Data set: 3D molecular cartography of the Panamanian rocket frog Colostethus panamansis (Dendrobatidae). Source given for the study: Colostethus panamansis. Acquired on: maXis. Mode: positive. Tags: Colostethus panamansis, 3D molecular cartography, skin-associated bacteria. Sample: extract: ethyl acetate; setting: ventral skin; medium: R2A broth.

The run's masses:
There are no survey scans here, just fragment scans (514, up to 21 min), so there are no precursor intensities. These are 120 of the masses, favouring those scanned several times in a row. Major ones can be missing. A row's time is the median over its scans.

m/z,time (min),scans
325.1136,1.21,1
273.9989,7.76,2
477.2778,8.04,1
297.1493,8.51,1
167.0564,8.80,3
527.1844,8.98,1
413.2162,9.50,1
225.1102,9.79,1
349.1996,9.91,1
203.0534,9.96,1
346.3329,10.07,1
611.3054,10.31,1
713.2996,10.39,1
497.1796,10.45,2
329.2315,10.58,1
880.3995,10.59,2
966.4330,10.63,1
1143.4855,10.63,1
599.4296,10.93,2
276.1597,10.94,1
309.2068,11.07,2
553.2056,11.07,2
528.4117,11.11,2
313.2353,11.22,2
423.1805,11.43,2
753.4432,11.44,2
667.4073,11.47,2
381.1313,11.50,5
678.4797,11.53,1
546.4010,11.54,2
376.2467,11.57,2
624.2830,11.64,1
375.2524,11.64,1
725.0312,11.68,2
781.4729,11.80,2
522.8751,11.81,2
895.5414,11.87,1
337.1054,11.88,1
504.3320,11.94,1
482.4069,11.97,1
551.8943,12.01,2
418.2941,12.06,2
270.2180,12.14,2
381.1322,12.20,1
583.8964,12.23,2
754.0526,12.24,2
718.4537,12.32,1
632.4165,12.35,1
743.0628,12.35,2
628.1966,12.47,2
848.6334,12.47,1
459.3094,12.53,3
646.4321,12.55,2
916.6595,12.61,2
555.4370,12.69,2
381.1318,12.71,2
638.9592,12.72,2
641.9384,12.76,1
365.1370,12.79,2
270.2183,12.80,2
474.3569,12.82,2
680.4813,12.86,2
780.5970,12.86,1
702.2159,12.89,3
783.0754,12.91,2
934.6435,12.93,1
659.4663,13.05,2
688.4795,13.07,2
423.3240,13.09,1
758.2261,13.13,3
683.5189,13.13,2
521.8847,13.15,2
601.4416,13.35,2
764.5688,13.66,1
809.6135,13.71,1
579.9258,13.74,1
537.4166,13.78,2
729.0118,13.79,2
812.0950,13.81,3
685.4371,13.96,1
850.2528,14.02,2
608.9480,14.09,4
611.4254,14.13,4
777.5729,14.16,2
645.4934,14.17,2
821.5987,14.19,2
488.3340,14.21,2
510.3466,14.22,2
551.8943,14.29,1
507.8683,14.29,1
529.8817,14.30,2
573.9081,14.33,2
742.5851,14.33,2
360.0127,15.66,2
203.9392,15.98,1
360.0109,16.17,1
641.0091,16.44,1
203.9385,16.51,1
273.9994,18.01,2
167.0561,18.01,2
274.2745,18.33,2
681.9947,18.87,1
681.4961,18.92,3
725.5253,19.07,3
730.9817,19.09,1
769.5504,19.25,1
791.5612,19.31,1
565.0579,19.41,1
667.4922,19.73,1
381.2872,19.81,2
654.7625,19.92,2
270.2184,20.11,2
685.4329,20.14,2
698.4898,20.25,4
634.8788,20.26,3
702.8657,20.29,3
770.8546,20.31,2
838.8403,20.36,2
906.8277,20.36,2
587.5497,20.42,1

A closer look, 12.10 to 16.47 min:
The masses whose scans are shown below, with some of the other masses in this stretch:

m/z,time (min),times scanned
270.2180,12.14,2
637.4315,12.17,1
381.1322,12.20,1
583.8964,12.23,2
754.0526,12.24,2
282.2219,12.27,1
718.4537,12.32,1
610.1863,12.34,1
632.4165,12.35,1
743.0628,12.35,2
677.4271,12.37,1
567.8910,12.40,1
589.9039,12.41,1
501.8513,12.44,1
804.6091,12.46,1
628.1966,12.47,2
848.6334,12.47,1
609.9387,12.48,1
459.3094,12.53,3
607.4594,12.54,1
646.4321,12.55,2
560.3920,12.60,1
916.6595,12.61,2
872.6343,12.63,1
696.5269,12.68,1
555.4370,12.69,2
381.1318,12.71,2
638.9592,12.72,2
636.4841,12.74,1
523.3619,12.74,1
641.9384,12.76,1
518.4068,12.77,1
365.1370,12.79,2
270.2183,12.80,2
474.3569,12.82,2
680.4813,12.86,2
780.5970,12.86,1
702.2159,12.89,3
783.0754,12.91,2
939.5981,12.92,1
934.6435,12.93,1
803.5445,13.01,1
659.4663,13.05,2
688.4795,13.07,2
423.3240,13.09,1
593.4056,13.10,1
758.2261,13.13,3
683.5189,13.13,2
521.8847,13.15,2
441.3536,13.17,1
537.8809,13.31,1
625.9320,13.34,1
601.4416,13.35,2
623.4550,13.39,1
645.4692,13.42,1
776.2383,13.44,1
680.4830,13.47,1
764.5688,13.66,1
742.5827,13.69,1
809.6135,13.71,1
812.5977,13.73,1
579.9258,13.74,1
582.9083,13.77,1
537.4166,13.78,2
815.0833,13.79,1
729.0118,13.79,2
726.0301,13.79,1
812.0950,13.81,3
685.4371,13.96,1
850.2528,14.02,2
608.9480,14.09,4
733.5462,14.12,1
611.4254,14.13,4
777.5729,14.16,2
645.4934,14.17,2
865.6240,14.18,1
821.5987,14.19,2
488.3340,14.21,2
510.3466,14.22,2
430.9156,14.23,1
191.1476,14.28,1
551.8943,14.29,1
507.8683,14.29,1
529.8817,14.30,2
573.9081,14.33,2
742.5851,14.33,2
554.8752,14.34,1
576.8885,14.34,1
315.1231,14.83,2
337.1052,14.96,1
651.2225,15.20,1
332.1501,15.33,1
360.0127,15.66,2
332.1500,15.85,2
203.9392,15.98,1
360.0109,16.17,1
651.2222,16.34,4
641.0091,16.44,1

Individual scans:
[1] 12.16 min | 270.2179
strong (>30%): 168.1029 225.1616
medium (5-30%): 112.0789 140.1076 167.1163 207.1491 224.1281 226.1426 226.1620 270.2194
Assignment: Neutral losses: C2H7N to 225.1616. Assigned product ions: 225.1616 C12H21N2O2+, 168.1029 C9H14NO2+. Best ion formula, uncertain: C14H28N3O2+. Estimated probability 0.86.

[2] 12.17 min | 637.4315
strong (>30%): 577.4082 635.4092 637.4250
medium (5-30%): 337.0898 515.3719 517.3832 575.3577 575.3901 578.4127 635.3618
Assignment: Neutral losses: C2H4O2 to 577.4082.

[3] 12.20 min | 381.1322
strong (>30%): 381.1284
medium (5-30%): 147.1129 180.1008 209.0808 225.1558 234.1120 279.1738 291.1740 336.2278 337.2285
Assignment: Best ion formula, uncertain: C17H21N2O8+. This spectrum alone may not be enough to confirm it.

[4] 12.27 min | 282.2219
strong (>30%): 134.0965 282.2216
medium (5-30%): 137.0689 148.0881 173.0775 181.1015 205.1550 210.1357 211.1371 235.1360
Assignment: Assigned product ions: 181.1015 C14H13+, 134.0965 C9H12N+. Likely DBDPA, CC(C)(C)c1ccc(Nc2ccc(C(C)(C)C)cc2)cc1 or a close isomer (C20H27N, [M+H]+). Estimated probability 0.75. Likely class: Benzene and substituted derivatives.
Structure candidates for C20H27N [M+H]+, most likely first:
- DBDPA, CC(C)(C)c1ccc(Nc2ccc(C(C)(C)C)cc2)cc1, p=43%
- not listed, p=57%

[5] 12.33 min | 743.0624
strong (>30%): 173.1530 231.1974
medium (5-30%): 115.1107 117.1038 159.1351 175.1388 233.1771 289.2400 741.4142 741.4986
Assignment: Fragments with one fitting formula: 117.1038 C5H13N2O+.

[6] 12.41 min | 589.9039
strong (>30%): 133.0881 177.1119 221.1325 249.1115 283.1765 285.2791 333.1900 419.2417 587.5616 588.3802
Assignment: No confident match or formula.

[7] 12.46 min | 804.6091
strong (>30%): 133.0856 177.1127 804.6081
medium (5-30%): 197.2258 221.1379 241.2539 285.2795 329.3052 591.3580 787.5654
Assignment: Likely formula C40H82O14 ([M+NH4]+, ion C40H86NO14+). This scan alone may not settle the call. Estimated probability 0.73.
Structure candidates for C40H82O14 [M+NH4]+, most likely first:
- CCCCCCCCCCCCCCOCCOCCOCCOCCOCCOCCOCCOCCOCCOCCOCCOCCOCCO, p=18%
- not listed, p=82%

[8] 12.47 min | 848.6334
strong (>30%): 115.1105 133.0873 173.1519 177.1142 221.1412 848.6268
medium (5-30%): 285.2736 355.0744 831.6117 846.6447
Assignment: Neutral losses: NH3 to 831.6117.

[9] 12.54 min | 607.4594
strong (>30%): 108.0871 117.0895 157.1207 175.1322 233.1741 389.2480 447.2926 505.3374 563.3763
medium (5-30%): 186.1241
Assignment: Likely siloxane background ion. This scan alone may not settle the call. Estimated probability 0.92.

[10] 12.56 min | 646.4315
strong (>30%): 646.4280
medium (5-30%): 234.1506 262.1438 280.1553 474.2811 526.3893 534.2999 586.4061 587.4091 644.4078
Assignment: Neutral losses: C2H4O2 to 586.4061. Best ion formula, uncertain: C35H61NNaO8+. Estimated probability 0.69.

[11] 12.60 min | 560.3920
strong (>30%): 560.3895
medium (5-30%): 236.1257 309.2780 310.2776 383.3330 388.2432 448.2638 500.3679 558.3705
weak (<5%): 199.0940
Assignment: Neutral losses: C2H4O2 to 500.3679. Likely formula C31H55NO6 ([M+Na]+, ion C31H55NNaO6+). This scan alone may not settle the call. Estimated probability 0.72.

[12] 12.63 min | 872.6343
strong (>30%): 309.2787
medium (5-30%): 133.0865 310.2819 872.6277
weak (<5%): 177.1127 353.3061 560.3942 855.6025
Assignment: Likely formula C44H86O15 ([M+NH4]+, ion C44H90NO15+). Estimated probability 0.81.
Structure candidates for C44H86O15 [M+NH4]+, most likely first:
- CCCCCCCCC=CCCCCCCCC(=O)OCCOCCOCCOCCOCCOCCOCCOCCOCCOCCOCCOCCOCCO (in silico), p=20%
- not listed, p=80%

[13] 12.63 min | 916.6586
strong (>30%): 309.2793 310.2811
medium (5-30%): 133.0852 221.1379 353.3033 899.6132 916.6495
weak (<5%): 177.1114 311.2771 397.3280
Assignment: Assigned product ions: 353.3033 C22H41O3+, 309.2793 C20H37O2+, 221.1379 C10H21O5+, 177.1114 C8H17O4+, 133.0852 C6H13O3+. [M+NH4]+ of C46H90O16; a weak lead is CCCCCCCCC=CCCCCCCCC(=O)OCCOCCOCCOCCOCCOCCOCCOCCOCCOCCOCCOCCOCCOCCO or something close to it. Estimated probability 0.62.

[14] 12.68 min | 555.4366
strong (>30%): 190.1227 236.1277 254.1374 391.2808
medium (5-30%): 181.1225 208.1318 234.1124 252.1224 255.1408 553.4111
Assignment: Best ion formula, uncertain: C31H59N2O6+. Another ion of the same compound would help confirm this. Estimated probability 0.70.

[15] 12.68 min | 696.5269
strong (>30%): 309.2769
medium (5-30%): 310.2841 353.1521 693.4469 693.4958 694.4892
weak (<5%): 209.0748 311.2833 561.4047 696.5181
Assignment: Likely formula C36H70O11 ([M+NH4]+, ion C36H74NO11+). This scan alone may not settle the call. Estimated probability 0.82.
Structure candidates for C36H70O11 [M+NH4]+, most likely first:
- CCCCCCCCC=CCCCCCCCC(=O)OCCOCCOCCOCCOCCOCCOCCOCCOCCO, p=44%
- not listed, p=56%

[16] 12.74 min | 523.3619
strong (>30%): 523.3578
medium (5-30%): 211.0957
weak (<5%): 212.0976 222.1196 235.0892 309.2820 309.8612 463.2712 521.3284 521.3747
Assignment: Composition C28H52NaO7+; not identified further. Another ion of the same compound would help confirm this.

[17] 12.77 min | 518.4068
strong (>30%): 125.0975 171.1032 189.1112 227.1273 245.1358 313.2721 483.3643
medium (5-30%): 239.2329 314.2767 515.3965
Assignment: Fragments: 313.2721 C19H37O3+, 245.1358 C12H21O5+, 227.1273 C12H19O4+. Best ion formula, uncertain: C28H56NO7+.

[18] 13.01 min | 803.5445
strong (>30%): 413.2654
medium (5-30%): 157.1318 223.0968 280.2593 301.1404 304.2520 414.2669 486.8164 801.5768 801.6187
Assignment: Best ion formula, uncertain: C48H76NaO8+. Estimated probability 0.59.

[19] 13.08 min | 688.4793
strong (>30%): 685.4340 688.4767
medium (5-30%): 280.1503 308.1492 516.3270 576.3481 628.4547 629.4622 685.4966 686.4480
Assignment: Neutral losses: C2H4O2 to 628.4547.

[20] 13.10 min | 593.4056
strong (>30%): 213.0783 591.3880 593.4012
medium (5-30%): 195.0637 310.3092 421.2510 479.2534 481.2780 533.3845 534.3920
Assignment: Neutral losses: C2H4O2 to 533.3845. Fragments: 481.2780 C24H42NaO8+, 213.0783 C10H13O5+. Best ion formula, uncertain: C32H58NaO8+. Estimated probability 0.58.
Structure candidates for C32H58O8 [M+Na]+, most likely first:
- tris(2-ethylhexyl) 2-acetyloxypropane-1,2,3-tricarboxylate, CCCCC(CC)COC(=O)CC(CC(=O)OCC(CC)CCCC)(OC(C)=O)C(=O)OCC(CC)CCCC, p=44%
- not listed, p=56%

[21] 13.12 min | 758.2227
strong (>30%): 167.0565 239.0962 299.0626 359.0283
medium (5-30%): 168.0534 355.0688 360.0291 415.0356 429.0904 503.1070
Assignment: Likely siloxane background ion. Estimated probability 0.95.

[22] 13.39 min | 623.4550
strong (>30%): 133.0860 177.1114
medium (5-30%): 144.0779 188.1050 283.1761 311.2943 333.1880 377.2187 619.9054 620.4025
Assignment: Tentative formulas, best first: C36H63O8+, score 0.29.

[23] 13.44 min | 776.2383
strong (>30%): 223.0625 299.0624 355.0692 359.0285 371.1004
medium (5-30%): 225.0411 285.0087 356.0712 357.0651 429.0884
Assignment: Likely siloxane background ion. Estimated probability 0.95.

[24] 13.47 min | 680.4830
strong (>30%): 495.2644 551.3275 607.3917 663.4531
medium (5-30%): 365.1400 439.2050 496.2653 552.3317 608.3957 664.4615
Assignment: Neutral losses: NH3 to 663.4531. Likely Tris(2,4-di-tert-butylphenyl)phosphate, CC(C)(C)c1ccc(OP(=O)(Oc2ccc(C(C)(C)C)cc2C(C)(C)C)Oc2ccc(C(C)(C)C)cc2C(C)(C)C)c(C(C)(C)C)c1 (C42H63O4P, [M+NH4]+). Estimated probability 0.79. Likely class: Organic phosphoric acids and derivatives.
Structure candidates for C42H63O4P [M+NH4]+, most likely first:
- Tris(2,4-di-tert-butylphenyl)phosphate, CC(C)(C)c1ccc(OP(=O)(Oc2ccc(C(C)(C)C)cc2C(C)(C)C)Oc2ccc(C(C)(C)C)cc2C(C)(C)C)c(C(C)(C)C)c1, p=79%
- not listed, p=21%

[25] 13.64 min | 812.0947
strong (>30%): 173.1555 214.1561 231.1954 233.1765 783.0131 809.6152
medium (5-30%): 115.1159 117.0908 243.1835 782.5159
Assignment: Fragments with one fitting formula: 173.1555 C10H21O2+.

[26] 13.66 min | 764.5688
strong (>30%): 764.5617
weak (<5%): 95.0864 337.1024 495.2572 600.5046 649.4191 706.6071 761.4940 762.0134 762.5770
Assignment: Composition C42H79NNaO9+; not identified further. Another ion of the same compound would help confirm this.

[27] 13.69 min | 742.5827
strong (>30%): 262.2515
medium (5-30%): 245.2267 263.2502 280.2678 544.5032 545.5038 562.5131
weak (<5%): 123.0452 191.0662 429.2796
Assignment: Likely the lipid HexCer 36:2;O3 (C42H79NO9, [M+H]+). Estimated probability 0.75.

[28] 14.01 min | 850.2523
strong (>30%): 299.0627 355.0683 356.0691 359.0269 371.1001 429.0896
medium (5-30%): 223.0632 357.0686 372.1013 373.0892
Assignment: Likely siloxane background ion. Estimated probability 0.95.

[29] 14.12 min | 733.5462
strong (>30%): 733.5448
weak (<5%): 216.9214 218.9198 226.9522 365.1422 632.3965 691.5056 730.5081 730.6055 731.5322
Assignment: Best ion formula, uncertain: C38H78NaO11+. Another ion of the same compound would help confirm this.

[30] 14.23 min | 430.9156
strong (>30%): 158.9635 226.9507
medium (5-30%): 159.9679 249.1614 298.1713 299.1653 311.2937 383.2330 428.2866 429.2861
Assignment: Likely salt cluster ion. This scan alone may not settle the call. Estimated probability 0.75.

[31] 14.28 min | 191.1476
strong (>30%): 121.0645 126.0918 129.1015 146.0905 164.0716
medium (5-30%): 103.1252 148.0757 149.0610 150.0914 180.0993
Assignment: Neutral losses: C2H7N to 146.0905. Fragments with one fitting formula: 146.0905 C5H12N3O2+.

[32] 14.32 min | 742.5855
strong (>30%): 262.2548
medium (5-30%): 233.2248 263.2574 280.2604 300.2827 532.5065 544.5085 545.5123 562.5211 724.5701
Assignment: Likely formula C42H79NO9 ([M+H]+, ion C42H80NO9+). Estimated probability 0.96. Likely class: Sphingolipids.

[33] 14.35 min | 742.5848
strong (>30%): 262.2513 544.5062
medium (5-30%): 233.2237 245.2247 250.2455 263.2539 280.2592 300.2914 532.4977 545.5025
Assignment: Likely formula C42H79NO9 ([M+H]+, ion C42H80NO9+). Estimated probability 0.88. Likely class: Sphingolipids.

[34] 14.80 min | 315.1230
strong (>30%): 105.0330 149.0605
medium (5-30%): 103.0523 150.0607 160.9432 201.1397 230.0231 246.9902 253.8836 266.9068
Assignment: Likely Diethylene glycol dibenzoate, O=C(OCCOCCOC(=O)c1ccccc1)c1ccccc1 (C18H18O5, [M+H]+). This scan alone may not settle the call. Estimated probability 0.75.
Structure candidates for C18H18O5 [M+H]+, most likely first:
- Diethylene glycol dibenzoate, O=C(OCCOCCOC(=O)c1ccccc1)c1ccccc1, p=75%
- not listed, p=25%

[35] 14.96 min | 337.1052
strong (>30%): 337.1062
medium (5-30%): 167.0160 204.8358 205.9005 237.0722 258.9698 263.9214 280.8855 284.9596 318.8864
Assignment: Best ion formula, uncertain: C18H18NaO5+. Another ion of the same compound would help confirm this.

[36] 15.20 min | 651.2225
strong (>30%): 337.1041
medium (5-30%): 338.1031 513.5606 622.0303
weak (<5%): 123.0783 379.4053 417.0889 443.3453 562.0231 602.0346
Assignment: Likely Diethylene glycol dibenzoate, O=C(OCCOCCOC(=O)c1ccccc1)c1ccccc1 (C18H18O5, [2M+Na]+). Another ion of the same compound would help confirm this. Estimated probability 0.79.

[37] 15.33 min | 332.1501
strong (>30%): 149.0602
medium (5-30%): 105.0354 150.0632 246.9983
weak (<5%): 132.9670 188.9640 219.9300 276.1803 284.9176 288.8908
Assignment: Best ion formula, uncertain: C18H22NO5+. Another ion of the same compound would help confirm this. Estimated probability 0.77.

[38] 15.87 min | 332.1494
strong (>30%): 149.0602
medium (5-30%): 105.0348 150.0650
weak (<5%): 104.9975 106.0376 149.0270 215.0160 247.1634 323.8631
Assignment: Assigned ions: 149.0602 C9H9O2+, 105.0348 C7H5O+. Likely Diethylene glycol dibenzoate, O=C(OCCOCCOC(=O)c1ccccc1)c1ccccc1 or a close isomer (C18H18O5, [M+NH4]+). Estimated probability 0.87.
Structure candidates for C18H18O5 [M+NH4]+, most likely first:
- Diethylene glycol dibenzoate, O=C(OCCOCCOC(=O)c1ccccc1)c1ccccc1, p=47%
- not listed, p=53%

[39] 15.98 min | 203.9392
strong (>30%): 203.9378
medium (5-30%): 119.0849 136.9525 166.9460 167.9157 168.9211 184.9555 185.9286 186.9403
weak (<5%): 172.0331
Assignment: Likely inorganic or metal-containing ion. This scan alone may not settle the call. Estimated probability 0.77.

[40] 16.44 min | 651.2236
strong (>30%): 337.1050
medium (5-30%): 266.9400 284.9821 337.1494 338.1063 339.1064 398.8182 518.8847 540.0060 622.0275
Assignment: Best ion formula, uncertain: C36H36NaO10+. Estimated probability 0.59.

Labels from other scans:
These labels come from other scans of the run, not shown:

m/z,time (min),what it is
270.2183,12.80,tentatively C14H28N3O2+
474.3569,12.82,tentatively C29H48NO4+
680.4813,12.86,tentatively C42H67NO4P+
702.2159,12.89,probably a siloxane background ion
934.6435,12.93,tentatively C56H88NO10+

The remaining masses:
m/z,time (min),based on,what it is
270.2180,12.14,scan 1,tentatively C14H28N3O2+
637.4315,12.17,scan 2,unknown
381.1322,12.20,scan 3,tentatively C17H21N2O8+
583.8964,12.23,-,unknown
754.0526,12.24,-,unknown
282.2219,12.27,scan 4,"likely DBDPA or an isomer, C20H27N [M+H]+, usually a lab contaminant"
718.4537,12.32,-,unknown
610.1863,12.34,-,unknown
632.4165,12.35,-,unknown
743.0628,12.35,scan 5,unknown
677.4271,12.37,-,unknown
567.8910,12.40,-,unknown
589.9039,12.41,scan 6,unknown
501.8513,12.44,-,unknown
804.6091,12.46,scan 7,probably C40H82O14 [M+NH4]+
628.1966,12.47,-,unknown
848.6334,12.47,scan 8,unknown
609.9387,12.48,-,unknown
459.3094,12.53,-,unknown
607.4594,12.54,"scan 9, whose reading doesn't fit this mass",unknown
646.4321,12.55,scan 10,tentatively C35H61NNaO8+
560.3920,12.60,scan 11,probably C31H55NO6 [M+Na]+
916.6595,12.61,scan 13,"tentatively CCCCCCCCC=CCCCCCCCC(=O)OCCOCCOCCOCCOCCOCCOCCOCCOCCOCCOCCOCCOCCOCCO or an isomer, C46H90O16 [M+NH4]+, usually a lab contaminant"
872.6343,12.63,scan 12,probably C44H86O15 [M+NH4]+
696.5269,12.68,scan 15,probably C36H70O11 [M+NH4]+
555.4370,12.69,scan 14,tentatively C31H59N2O6+
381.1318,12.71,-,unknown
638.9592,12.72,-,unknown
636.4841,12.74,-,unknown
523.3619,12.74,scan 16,probably C28H52NaO7+
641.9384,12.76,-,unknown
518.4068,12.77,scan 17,tentatively C28H56NO7+
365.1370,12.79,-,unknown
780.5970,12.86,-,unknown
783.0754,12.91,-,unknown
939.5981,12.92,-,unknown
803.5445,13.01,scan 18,tentatively C48H76NaO8+
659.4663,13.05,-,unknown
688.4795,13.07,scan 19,unknown
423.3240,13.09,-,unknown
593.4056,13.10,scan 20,tentatively C32H58NaO8+
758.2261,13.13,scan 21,probably a siloxane background ion
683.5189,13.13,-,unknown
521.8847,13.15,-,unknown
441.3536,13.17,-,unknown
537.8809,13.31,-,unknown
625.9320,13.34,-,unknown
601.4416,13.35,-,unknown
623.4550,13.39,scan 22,unknown
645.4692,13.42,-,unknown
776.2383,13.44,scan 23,probably a siloxane background ion
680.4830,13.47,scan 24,"likely Tris(2,4-di-tert-butylphenyl)phosphate, C42H63O4P [M+NH4]+, usually a lab contaminant"
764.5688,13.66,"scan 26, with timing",probably [M+Na]+ of the molecule that gives 742.5827 (likely HexCer 36:2;O3)
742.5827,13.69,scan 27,"likely HexCer 36:2;O3, C42H79NO9 [M+H]+"
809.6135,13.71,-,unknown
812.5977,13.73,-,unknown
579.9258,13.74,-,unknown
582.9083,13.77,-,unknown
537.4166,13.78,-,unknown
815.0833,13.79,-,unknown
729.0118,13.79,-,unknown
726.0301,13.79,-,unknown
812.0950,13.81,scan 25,unknown
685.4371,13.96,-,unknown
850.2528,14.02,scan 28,probably a siloxane background ion
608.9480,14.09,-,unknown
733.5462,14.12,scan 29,tentatively C38H78NaO11+
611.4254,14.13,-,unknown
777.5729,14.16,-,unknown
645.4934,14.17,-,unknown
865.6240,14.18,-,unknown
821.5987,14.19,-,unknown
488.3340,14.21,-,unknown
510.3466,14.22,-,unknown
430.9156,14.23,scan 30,probably a salt cluster ion
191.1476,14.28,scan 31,unknown
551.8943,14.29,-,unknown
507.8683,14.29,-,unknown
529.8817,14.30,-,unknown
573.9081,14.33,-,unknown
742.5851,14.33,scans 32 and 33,probably C42H79NO9 [M+H]+
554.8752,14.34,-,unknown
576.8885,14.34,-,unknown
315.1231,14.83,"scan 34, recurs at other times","likely Diethylene glycol dibenzoate, C18H18O5 [M+H]+, usually a lab contaminant (perhaps background, or a peak's tail)"
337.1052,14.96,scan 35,tentatively C18H18NaO5+
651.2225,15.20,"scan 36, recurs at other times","likely Diethylene glycol dibenzoate, C18H18O5 [2M+Na]+, usually a lab contaminant (perhaps background, or a peak's tail)"
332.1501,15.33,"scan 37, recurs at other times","tentatively C18H22NO5+ (perhaps background, or a peak's tail)"
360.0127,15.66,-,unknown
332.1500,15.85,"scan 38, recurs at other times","likely Diethylene glycol dibenzoate or an isomer, C18H18O5 [M+NH4]+, usually a lab contaminant (perhaps background, or a peak's tail)"
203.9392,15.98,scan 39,probably an inorganic or metal-containing ion
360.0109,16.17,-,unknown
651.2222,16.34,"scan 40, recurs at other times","tentatively C36H36NaO10+ (perhaps background, or a peak's tail)"
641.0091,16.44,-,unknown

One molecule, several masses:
- At 13.69 min, 2 masses probably come from one molecule, likely HexCer 36:2;O3 (C42H79NO9): 742.5827 [M+H]+ and 764.5688 [M+Na]+.